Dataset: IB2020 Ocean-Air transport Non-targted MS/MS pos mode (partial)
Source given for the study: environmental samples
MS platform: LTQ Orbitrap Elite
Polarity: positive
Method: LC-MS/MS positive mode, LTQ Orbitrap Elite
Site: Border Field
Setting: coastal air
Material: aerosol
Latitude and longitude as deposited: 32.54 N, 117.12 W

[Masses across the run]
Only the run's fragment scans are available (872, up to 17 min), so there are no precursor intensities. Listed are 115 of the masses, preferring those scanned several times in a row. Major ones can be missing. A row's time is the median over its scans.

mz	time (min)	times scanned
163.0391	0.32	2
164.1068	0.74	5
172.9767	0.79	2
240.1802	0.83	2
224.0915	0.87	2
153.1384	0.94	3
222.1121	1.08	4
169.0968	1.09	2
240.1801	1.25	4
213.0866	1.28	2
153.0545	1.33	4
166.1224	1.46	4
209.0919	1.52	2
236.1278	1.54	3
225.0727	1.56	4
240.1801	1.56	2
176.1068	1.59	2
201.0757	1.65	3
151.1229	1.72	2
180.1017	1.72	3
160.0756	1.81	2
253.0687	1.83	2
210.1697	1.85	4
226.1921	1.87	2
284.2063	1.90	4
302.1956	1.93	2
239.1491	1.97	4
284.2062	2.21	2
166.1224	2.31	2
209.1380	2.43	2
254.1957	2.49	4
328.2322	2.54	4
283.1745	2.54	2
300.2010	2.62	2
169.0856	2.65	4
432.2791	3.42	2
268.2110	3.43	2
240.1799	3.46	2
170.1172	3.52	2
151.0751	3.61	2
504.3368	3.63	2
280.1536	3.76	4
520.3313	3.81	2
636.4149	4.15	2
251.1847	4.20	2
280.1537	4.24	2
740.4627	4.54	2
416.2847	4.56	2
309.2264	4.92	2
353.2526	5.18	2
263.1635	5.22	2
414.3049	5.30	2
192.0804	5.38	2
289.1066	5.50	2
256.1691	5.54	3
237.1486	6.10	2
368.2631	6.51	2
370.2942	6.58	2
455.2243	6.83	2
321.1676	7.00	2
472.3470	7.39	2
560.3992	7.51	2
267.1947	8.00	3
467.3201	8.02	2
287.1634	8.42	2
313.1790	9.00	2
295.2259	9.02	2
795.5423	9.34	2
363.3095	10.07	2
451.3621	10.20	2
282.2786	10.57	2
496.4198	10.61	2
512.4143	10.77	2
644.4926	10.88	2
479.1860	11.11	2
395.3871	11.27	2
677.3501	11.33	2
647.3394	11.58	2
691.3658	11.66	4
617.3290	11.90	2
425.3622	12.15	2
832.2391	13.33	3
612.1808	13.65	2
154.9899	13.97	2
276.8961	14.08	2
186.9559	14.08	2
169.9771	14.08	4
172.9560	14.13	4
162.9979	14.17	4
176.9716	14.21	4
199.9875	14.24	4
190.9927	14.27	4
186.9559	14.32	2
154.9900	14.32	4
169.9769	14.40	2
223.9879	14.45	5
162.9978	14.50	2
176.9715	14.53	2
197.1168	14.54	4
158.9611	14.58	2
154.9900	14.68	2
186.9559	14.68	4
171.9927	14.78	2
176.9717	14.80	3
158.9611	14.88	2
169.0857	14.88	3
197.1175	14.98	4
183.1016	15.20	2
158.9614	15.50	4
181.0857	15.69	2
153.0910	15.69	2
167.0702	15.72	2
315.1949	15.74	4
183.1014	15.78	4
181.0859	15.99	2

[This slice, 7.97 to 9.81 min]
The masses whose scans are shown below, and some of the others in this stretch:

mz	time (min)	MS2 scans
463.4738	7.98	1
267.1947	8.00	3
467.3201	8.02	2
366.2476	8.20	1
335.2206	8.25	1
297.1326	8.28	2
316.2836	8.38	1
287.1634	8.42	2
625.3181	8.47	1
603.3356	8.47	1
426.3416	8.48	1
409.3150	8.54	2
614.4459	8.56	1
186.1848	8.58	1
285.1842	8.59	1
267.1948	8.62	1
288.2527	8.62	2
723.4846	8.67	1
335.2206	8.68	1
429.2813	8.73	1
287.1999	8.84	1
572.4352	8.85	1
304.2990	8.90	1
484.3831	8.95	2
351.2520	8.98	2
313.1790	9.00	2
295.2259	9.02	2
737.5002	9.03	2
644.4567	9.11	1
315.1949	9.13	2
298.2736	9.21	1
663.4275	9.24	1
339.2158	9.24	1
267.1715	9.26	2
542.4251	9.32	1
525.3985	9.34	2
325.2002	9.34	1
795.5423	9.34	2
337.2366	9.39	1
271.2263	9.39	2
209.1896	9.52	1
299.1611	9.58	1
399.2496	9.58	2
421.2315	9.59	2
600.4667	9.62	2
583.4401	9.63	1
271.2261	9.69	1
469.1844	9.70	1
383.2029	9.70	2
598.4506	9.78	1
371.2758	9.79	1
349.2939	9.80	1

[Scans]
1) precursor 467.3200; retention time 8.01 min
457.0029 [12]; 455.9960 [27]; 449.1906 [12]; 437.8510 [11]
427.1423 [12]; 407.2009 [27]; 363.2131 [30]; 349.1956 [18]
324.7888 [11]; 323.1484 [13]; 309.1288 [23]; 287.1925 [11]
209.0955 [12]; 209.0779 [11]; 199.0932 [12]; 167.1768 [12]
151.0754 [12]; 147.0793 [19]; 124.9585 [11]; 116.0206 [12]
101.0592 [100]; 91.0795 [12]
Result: Composition C23H47O9+; not identified further. This scan alone may not settle the call.

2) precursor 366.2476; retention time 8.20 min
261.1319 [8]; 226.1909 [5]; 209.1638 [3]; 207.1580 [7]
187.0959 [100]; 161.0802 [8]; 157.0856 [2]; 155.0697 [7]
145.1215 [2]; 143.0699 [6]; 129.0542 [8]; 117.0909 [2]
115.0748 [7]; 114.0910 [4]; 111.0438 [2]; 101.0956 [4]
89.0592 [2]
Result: Fragments: 187.0959 C9H15O4+, 161.0802 C7H13O4+, 129.0542 C6H9O3+. Likely formula C17H32O7 ([M+NH4]+, ion C17H36NO7+). Confidence 0.98.
Structure candidates for C17H32O7 [M+NH4]+, most likely first: CCCCOCCOCCOCCOC(=O)CCCCC(=O)OC (in silico): 15%; something else: 85%

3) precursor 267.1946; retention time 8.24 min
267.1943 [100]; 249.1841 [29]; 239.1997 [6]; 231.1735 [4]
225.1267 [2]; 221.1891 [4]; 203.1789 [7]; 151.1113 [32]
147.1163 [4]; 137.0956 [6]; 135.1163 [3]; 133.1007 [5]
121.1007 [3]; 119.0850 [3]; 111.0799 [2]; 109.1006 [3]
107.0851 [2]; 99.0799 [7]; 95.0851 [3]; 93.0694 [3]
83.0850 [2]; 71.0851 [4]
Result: Assigned ions: 249.1841 C16H25O2+, 151.1113 C10H15O+, 99.0799 C6H11O+. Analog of FA 18:2;O; mass difference -30.0470, -C2H6. Likely C16H26O3, observed as [M+H]+. Treat the relationship as a lead only.

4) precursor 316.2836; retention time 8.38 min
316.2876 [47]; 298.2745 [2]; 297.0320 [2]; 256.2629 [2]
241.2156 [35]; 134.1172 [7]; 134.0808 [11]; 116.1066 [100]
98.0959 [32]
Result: Fragments: 241.2156 C15H29O2+, 134.1172 C6H16NO2+, 134.0808 C5H12NO3+, 116.1066 C6H14NO+, 98.0959 C6H12N+. Likely formula C18H37NO3 ([M+H]+, ion C18H38NO3+). Confidence 0.99. Likely class: Fatty Acyls.
Structure candidates for C18H37NO3 [M+H]+, most likely first: N,N-bis(2-hydroxypropyl)dodecanamide, CCCCCCCCCCCC(=O)N(CC(C)O)CC(C)O: 24%; something else: 76%

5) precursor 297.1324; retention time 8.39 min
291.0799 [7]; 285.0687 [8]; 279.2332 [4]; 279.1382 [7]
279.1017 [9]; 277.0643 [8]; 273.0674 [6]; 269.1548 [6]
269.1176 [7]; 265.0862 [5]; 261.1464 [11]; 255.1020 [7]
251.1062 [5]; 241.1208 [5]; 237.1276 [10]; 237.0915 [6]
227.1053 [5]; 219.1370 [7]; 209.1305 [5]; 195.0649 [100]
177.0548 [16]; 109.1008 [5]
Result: Fragment formulas: 219.1370 C14H19O2+, 195.0649 C10H11O4+, 177.0548 C10H9O3+, 109.1008 C8H13+. Ion formula probably C15H21O6+. Confidence 0.59.

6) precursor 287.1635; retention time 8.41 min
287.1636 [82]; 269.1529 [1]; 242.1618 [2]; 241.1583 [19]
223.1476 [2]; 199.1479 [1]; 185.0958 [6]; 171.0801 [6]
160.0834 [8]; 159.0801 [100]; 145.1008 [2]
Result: Peaks explained: 241.1583 C17H21O+, 185.0958 C13H13O+, 171.0801 C12H11O+, 159.0801 C11H11O+. Composition C18H23O3+; not identified further. Confidence 1.00. Likely class: Prenol lipids.

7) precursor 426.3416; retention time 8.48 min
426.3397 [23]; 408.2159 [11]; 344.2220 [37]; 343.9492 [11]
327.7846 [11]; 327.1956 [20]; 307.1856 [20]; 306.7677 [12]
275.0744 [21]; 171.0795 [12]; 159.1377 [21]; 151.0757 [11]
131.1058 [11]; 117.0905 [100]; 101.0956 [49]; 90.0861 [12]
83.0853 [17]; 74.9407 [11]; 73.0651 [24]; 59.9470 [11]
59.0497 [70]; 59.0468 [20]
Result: Likely formula C21H44O7 ([M+NH4]+, ion C21H48NO7+). Confidence 0.89. Likely class: Organooxygen compounds. This scan alone may not settle the call.

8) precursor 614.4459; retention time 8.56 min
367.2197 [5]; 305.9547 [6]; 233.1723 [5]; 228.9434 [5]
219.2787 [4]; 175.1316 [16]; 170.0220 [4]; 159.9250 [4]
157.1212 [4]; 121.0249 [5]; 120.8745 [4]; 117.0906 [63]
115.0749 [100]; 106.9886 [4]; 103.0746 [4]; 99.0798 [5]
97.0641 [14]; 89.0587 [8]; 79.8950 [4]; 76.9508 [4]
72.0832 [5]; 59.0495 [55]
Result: Fragment formulas: 175.1316 C9H19O3+, 117.0906 C6H13O2+, 115.0749 C6H11O2+, 59.0495 C3H7O+. Likely formula C30H60O11 ([M+NH4]+, ion C30H64NO11+). Confidence 0.91. Likely class: Organooxygen compounds.
Structure candidates for C30H60O11 [M+NH4]+, most likely first: CC(O)COC(C)COC(C)COC(C)COC(C)COC(C)COC(C)COC(C)COC(C)COCC1CO1 (in silico): 16%; CC(CO)OCC(C)OCC(C)OCC(C)OCC(C)OCC(C)OCC(C)OCC(C)OCC(C)OCC1CO1 (in silico): 6%; something else: 78%

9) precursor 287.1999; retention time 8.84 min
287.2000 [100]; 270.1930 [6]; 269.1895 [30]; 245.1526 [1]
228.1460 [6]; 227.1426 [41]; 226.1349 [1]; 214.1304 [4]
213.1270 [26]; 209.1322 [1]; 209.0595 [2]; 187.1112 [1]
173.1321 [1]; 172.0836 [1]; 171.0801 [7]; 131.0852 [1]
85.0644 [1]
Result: Assigned product ions: 269.1895 C19H25O+, 227.1426 C16H19O+. Likely formula C19H26O2 ([M+H]+, ion C19H27O2+). Confidence 0.92. Likely class: Prenol lipids.
Structure candidates for C19H26O2 [M+H]+, most likely first: 19-Nor-4-hydroxyabieta-8,11,13-trien-7-one, CC(C)c1ccc2c(c1)C(=O)CC1C(C)(O)CCCC21C: 40%; 1,12-dihydroxy-20-norabieta-5(10),8,11,13-tetraene, CC(C)c1cc2c(cc1O)C1=C(CC2)C(C)(C)CCC1O: 10%; COc1cc2c(cc1C(C)C)C=C1C(C)(O)CCCC12C: 6%; something else: 44%

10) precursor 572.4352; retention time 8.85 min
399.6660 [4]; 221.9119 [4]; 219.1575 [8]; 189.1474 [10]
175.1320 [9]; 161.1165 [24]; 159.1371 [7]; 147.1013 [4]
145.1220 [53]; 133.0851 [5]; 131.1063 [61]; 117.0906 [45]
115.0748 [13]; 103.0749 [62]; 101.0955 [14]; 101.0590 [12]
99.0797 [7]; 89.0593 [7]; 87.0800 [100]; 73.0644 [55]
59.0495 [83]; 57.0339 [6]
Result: Fragments: 103.0749 C5H11O2+, 87.0800 C5H11O+, 59.0495 C3H7O+. Likely formula C28H58O10 ([M+NH4]+, ion C28H62NO10+). Confidence 0.76. Likely class: Organooxygen compounds.

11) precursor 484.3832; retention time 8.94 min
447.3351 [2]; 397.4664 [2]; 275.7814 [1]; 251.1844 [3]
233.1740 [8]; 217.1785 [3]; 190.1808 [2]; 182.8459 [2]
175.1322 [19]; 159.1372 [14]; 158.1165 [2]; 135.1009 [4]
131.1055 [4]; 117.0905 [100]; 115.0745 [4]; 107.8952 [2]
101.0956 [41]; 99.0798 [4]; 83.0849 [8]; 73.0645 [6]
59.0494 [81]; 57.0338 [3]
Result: Assigned ions: 175.1322 C9H19O3+, 117.0905 C6H13O2+, 101.0956 C6H13O+, 59.0494 C3H7O+. Likely formula C24H50O8 ([M+NH4]+, ion C24H54NO8+). Confidence 0.95. Likely class: Organooxygen compounds.
Structure candidates for C24H50O8 [M+NH4]+, most likely first: CCCOC(C)COC(C)COC(C)COC(C)COC(C)COC(C)COC(C)CO: 33%; CC(O)COC(C)COC(C)COC(C)COC(C)COC(C)COC(C)COC(C)C (in silico): 13%; something else: 54%

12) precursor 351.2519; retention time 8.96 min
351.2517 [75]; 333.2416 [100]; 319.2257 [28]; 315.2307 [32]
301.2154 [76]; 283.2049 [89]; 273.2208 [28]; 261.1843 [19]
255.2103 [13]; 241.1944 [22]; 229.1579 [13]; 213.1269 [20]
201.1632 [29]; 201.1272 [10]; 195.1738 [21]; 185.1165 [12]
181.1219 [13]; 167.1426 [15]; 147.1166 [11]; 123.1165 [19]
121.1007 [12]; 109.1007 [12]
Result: Fragment formulas: 333.2416 C21H33O3+, 315.2307 C21H31O2+, 301.2154 C20H29O2+, 283.2049 C20H27O+, 273.2208 C19H29O+, 201.1632 C15H21+. Composition C21H35O4+; not identified further. Confidence 1.00. Likely class: Prenol lipids.

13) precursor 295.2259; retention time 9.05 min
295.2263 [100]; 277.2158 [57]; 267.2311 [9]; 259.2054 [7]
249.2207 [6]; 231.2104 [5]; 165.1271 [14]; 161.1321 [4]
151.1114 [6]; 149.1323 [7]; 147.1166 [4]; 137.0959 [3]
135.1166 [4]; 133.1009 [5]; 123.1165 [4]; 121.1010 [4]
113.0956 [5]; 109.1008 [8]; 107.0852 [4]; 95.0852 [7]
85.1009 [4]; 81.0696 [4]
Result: Assigned product ions: 277.2158 C18H29O2+, 267.2311 C17H31O2+, 259.2054 C18H27O+, 165.1271 C11H17O+, 149.1323 C11H17+, 109.1008 C8H13+. Composition C18H31O3+; not identified further. Confidence 1.00.

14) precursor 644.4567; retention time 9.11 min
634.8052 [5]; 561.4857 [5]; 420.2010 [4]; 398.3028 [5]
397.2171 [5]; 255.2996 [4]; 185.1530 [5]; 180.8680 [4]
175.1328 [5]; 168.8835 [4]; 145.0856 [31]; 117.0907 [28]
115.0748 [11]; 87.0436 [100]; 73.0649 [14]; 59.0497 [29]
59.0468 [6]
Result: Fragments: 145.0856 C7H13O3+, 117.0907 C6H13O2+, 87.0436 C4H7O2+, 59.0497 C3H7O+. Likely formula C31H62O12 ([M+NH4]+, ion C31H66NO12+). Confidence 0.84.

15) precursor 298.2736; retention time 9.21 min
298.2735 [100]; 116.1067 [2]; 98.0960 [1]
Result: Composition C18H36NO2+; not identified further. Confidence 0.99.

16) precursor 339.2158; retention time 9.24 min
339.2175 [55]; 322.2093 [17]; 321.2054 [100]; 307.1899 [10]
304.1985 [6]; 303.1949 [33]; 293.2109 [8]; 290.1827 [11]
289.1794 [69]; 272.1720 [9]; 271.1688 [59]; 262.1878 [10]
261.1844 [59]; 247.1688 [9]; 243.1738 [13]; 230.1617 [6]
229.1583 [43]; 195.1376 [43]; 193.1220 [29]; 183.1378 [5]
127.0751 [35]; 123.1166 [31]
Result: Peaks explained: 321.2054 C19H29O4+, 289.1794 C18H25O3+, 271.1688 C18H23O2+, 261.1844 C17H25O2+. Composition C19H31O5+; not identified further. Confidence 1.00.

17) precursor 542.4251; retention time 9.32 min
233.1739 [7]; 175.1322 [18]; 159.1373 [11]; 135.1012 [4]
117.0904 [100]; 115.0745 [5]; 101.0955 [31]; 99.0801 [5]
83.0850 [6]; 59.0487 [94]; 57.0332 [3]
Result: Assigned ions: 117.0904 C6H13O2+, 59.0487 C3H7O+. Likely formula C27H56O9 ([M+NH4]+, ion C27H60NO9+). Confidence 0.97. Likely class: Organooxygen compounds.
Structure candidates for C27H56O9 [M+NH4]+, most likely first: CCCOC(C)COC(C)COC(C)COC(C)COC(C)COC(C)COC(C)COC(C)CO: 21%; CC(O)COC(C)COC(C)COC(C)COC(C)COC(C)COC(C)COC(C)COC(C)C (in silico): 15%; something else: 64%

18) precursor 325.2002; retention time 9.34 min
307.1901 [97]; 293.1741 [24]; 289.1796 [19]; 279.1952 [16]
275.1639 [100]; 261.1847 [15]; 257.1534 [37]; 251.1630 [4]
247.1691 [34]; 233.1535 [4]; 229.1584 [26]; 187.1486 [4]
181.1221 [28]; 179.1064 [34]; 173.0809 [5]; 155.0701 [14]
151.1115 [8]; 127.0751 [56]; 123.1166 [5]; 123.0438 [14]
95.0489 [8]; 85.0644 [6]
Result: Fragments: 307.1901 C18H27O4+, 275.1639 C17H23O3+, 257.1534 C17H21O2+, 247.1691 C16H23O2+, 179.1064 C11H15O2+, 127.0751 C7H11O2+. Likely formula C18H28O5 ([M+H]+, ion C18H29O5+). Confidence 0.96.

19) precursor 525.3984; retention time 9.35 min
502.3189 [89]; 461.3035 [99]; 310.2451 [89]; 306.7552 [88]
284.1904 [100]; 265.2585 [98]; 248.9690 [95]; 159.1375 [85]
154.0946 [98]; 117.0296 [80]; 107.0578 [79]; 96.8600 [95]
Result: Ion formula probably C27H57O9+. This scan alone may not settle the call.

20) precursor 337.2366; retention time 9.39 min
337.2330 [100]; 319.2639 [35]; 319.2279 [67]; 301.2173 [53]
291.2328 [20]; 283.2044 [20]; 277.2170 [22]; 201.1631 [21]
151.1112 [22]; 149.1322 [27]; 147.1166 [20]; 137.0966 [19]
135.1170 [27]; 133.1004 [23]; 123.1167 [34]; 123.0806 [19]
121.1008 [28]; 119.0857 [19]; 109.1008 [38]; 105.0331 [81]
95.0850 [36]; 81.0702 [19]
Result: Peaks explained: 135.1170 C10H15+, 123.1167 C9H15+, 121.1008 C9H13+, 109.1008 C8H13+, 105.0331 C7H5O+, 95.0850 C7H11+. Composition C20H33O4+; not identified further. Confidence 1.00.

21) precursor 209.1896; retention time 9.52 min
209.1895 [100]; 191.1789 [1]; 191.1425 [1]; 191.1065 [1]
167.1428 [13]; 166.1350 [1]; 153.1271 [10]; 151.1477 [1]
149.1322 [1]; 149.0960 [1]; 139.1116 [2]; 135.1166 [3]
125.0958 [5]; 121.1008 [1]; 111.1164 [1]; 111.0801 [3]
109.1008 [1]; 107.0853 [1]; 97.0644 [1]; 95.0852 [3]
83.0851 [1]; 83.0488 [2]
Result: Fragment formulas: 167.1428 C11H19O+, 153.1271 C10H17O+, 125.0958 C8H13O+, 111.0801 C7H11O+. Composition C14H25O+; not identified further. Confidence 1.00. Likely class: Organooxygen compounds.

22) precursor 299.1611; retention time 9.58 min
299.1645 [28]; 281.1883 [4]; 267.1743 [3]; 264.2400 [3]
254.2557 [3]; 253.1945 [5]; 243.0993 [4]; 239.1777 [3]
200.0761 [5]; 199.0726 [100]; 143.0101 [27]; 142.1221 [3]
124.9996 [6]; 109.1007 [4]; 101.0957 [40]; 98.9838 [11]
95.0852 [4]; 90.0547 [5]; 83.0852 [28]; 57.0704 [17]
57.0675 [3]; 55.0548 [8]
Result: Assigned product ions: 199.0726 C6H16O5P+, 101.0957 C6H13O+, 83.0852 C6H11+. C12H27O6P, [M+H]+: Bis(2-butoxyethyl) hydrogen phosphate or an isomer (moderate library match). CCCCOCCOP(=O)(O)OCCOCCCC

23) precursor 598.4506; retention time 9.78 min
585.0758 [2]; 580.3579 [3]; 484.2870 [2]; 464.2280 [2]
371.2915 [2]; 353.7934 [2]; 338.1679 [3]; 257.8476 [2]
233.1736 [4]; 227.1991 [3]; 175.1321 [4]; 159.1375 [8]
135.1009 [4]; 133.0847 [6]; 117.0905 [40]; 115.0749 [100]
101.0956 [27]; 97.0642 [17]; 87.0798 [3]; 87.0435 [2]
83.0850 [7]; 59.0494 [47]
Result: Fragment formulas: 159.1375 C9H19O2+, 117.0905 C6H13O2+, 115.0749 C6H11O2+, 101.0956 C6H13O+, 97.0642 C6H9O+, 59.0494 C3H7O+. Likely formula C30H60O10 ([M+NH4]+, ion C30H64NO10+). Confidence 0.87. Likely class: Organooxygen compounds.

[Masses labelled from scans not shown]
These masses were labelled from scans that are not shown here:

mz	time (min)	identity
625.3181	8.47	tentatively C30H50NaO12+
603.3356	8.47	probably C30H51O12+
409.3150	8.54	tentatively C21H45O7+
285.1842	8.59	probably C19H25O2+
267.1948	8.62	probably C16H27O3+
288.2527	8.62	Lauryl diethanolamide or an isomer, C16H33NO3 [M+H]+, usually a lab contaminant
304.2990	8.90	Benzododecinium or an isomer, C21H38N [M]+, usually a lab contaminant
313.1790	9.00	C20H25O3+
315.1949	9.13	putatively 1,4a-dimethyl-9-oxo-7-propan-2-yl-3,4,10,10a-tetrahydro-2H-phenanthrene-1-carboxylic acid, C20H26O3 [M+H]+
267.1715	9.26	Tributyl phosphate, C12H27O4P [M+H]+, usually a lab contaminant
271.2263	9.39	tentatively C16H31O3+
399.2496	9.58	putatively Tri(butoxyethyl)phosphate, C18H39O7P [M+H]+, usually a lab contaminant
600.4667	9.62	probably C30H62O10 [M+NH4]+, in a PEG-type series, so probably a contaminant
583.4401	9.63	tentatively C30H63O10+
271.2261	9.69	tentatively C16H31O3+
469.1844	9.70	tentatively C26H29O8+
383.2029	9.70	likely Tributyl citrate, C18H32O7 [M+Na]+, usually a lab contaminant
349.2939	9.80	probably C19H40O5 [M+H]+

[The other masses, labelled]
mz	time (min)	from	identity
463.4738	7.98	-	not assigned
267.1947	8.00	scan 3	probably C16H26O3 [M+H]+
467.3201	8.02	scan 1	probably C23H47O9+
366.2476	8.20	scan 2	probably C17H32O7 [M+NH4]+
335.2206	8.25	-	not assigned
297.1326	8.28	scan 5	tentatively C15H21O6+
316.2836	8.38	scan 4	probably C18H37NO3 [M+H]+
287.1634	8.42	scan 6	C18H23O3+
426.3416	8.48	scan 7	probably C21H44O7 [M+NH4]+
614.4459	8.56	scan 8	probably C30H60O11 [M+NH4]+
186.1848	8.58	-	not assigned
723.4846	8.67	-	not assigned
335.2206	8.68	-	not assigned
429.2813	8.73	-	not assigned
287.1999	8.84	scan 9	probably C19H26O2 [M+H]+
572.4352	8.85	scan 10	probably C28H58O10 [M+NH4]+
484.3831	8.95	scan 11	probably C24H50O8 [M+NH4]+
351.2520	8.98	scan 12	C21H35O4+
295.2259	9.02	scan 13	C18H31O3+
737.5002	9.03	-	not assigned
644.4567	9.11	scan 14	probably C31H62O12 [M+NH4]+
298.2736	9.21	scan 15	C18H36NO2+
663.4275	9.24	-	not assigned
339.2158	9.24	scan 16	C19H31O5+
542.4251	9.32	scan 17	probably C27H56O9 [M+NH4]+
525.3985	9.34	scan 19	tentatively C27H57O9+
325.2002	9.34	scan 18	probably C18H28O5 [M+H]+
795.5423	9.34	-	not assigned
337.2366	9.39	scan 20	C20H33O4+
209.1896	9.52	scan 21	C14H25O+
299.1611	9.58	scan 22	tentatively Bis(2-butoxyethyl) hydrogen phosphate or an isomer, C12H27O6P [M+H]+, usually a lab contaminant
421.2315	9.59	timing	probably [M+Na]+ of the molecule that gives 399.2496 (putatively Tri(butoxyethyl)phosphate), usually a lab contaminant
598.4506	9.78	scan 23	probably C30H60O10 [M+NH4]+
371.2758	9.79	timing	probably [M+Na]+ of the molecule that gives 349.2939 (C19H40O5)

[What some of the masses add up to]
- At 9.58 min, 2 masses probably come from one molecule, putatively Tri(butoxyethyl)phosphate (C18H39O7P), usually a lab contaminant: 399.2496 [M+H]+ and 421.2315 [M+Na]+.
- At 9.80 min, 2 masses probably come from one molecule, C19H40O5: 349.2939 [M+H]+ and 371.2758 [M+Na]+.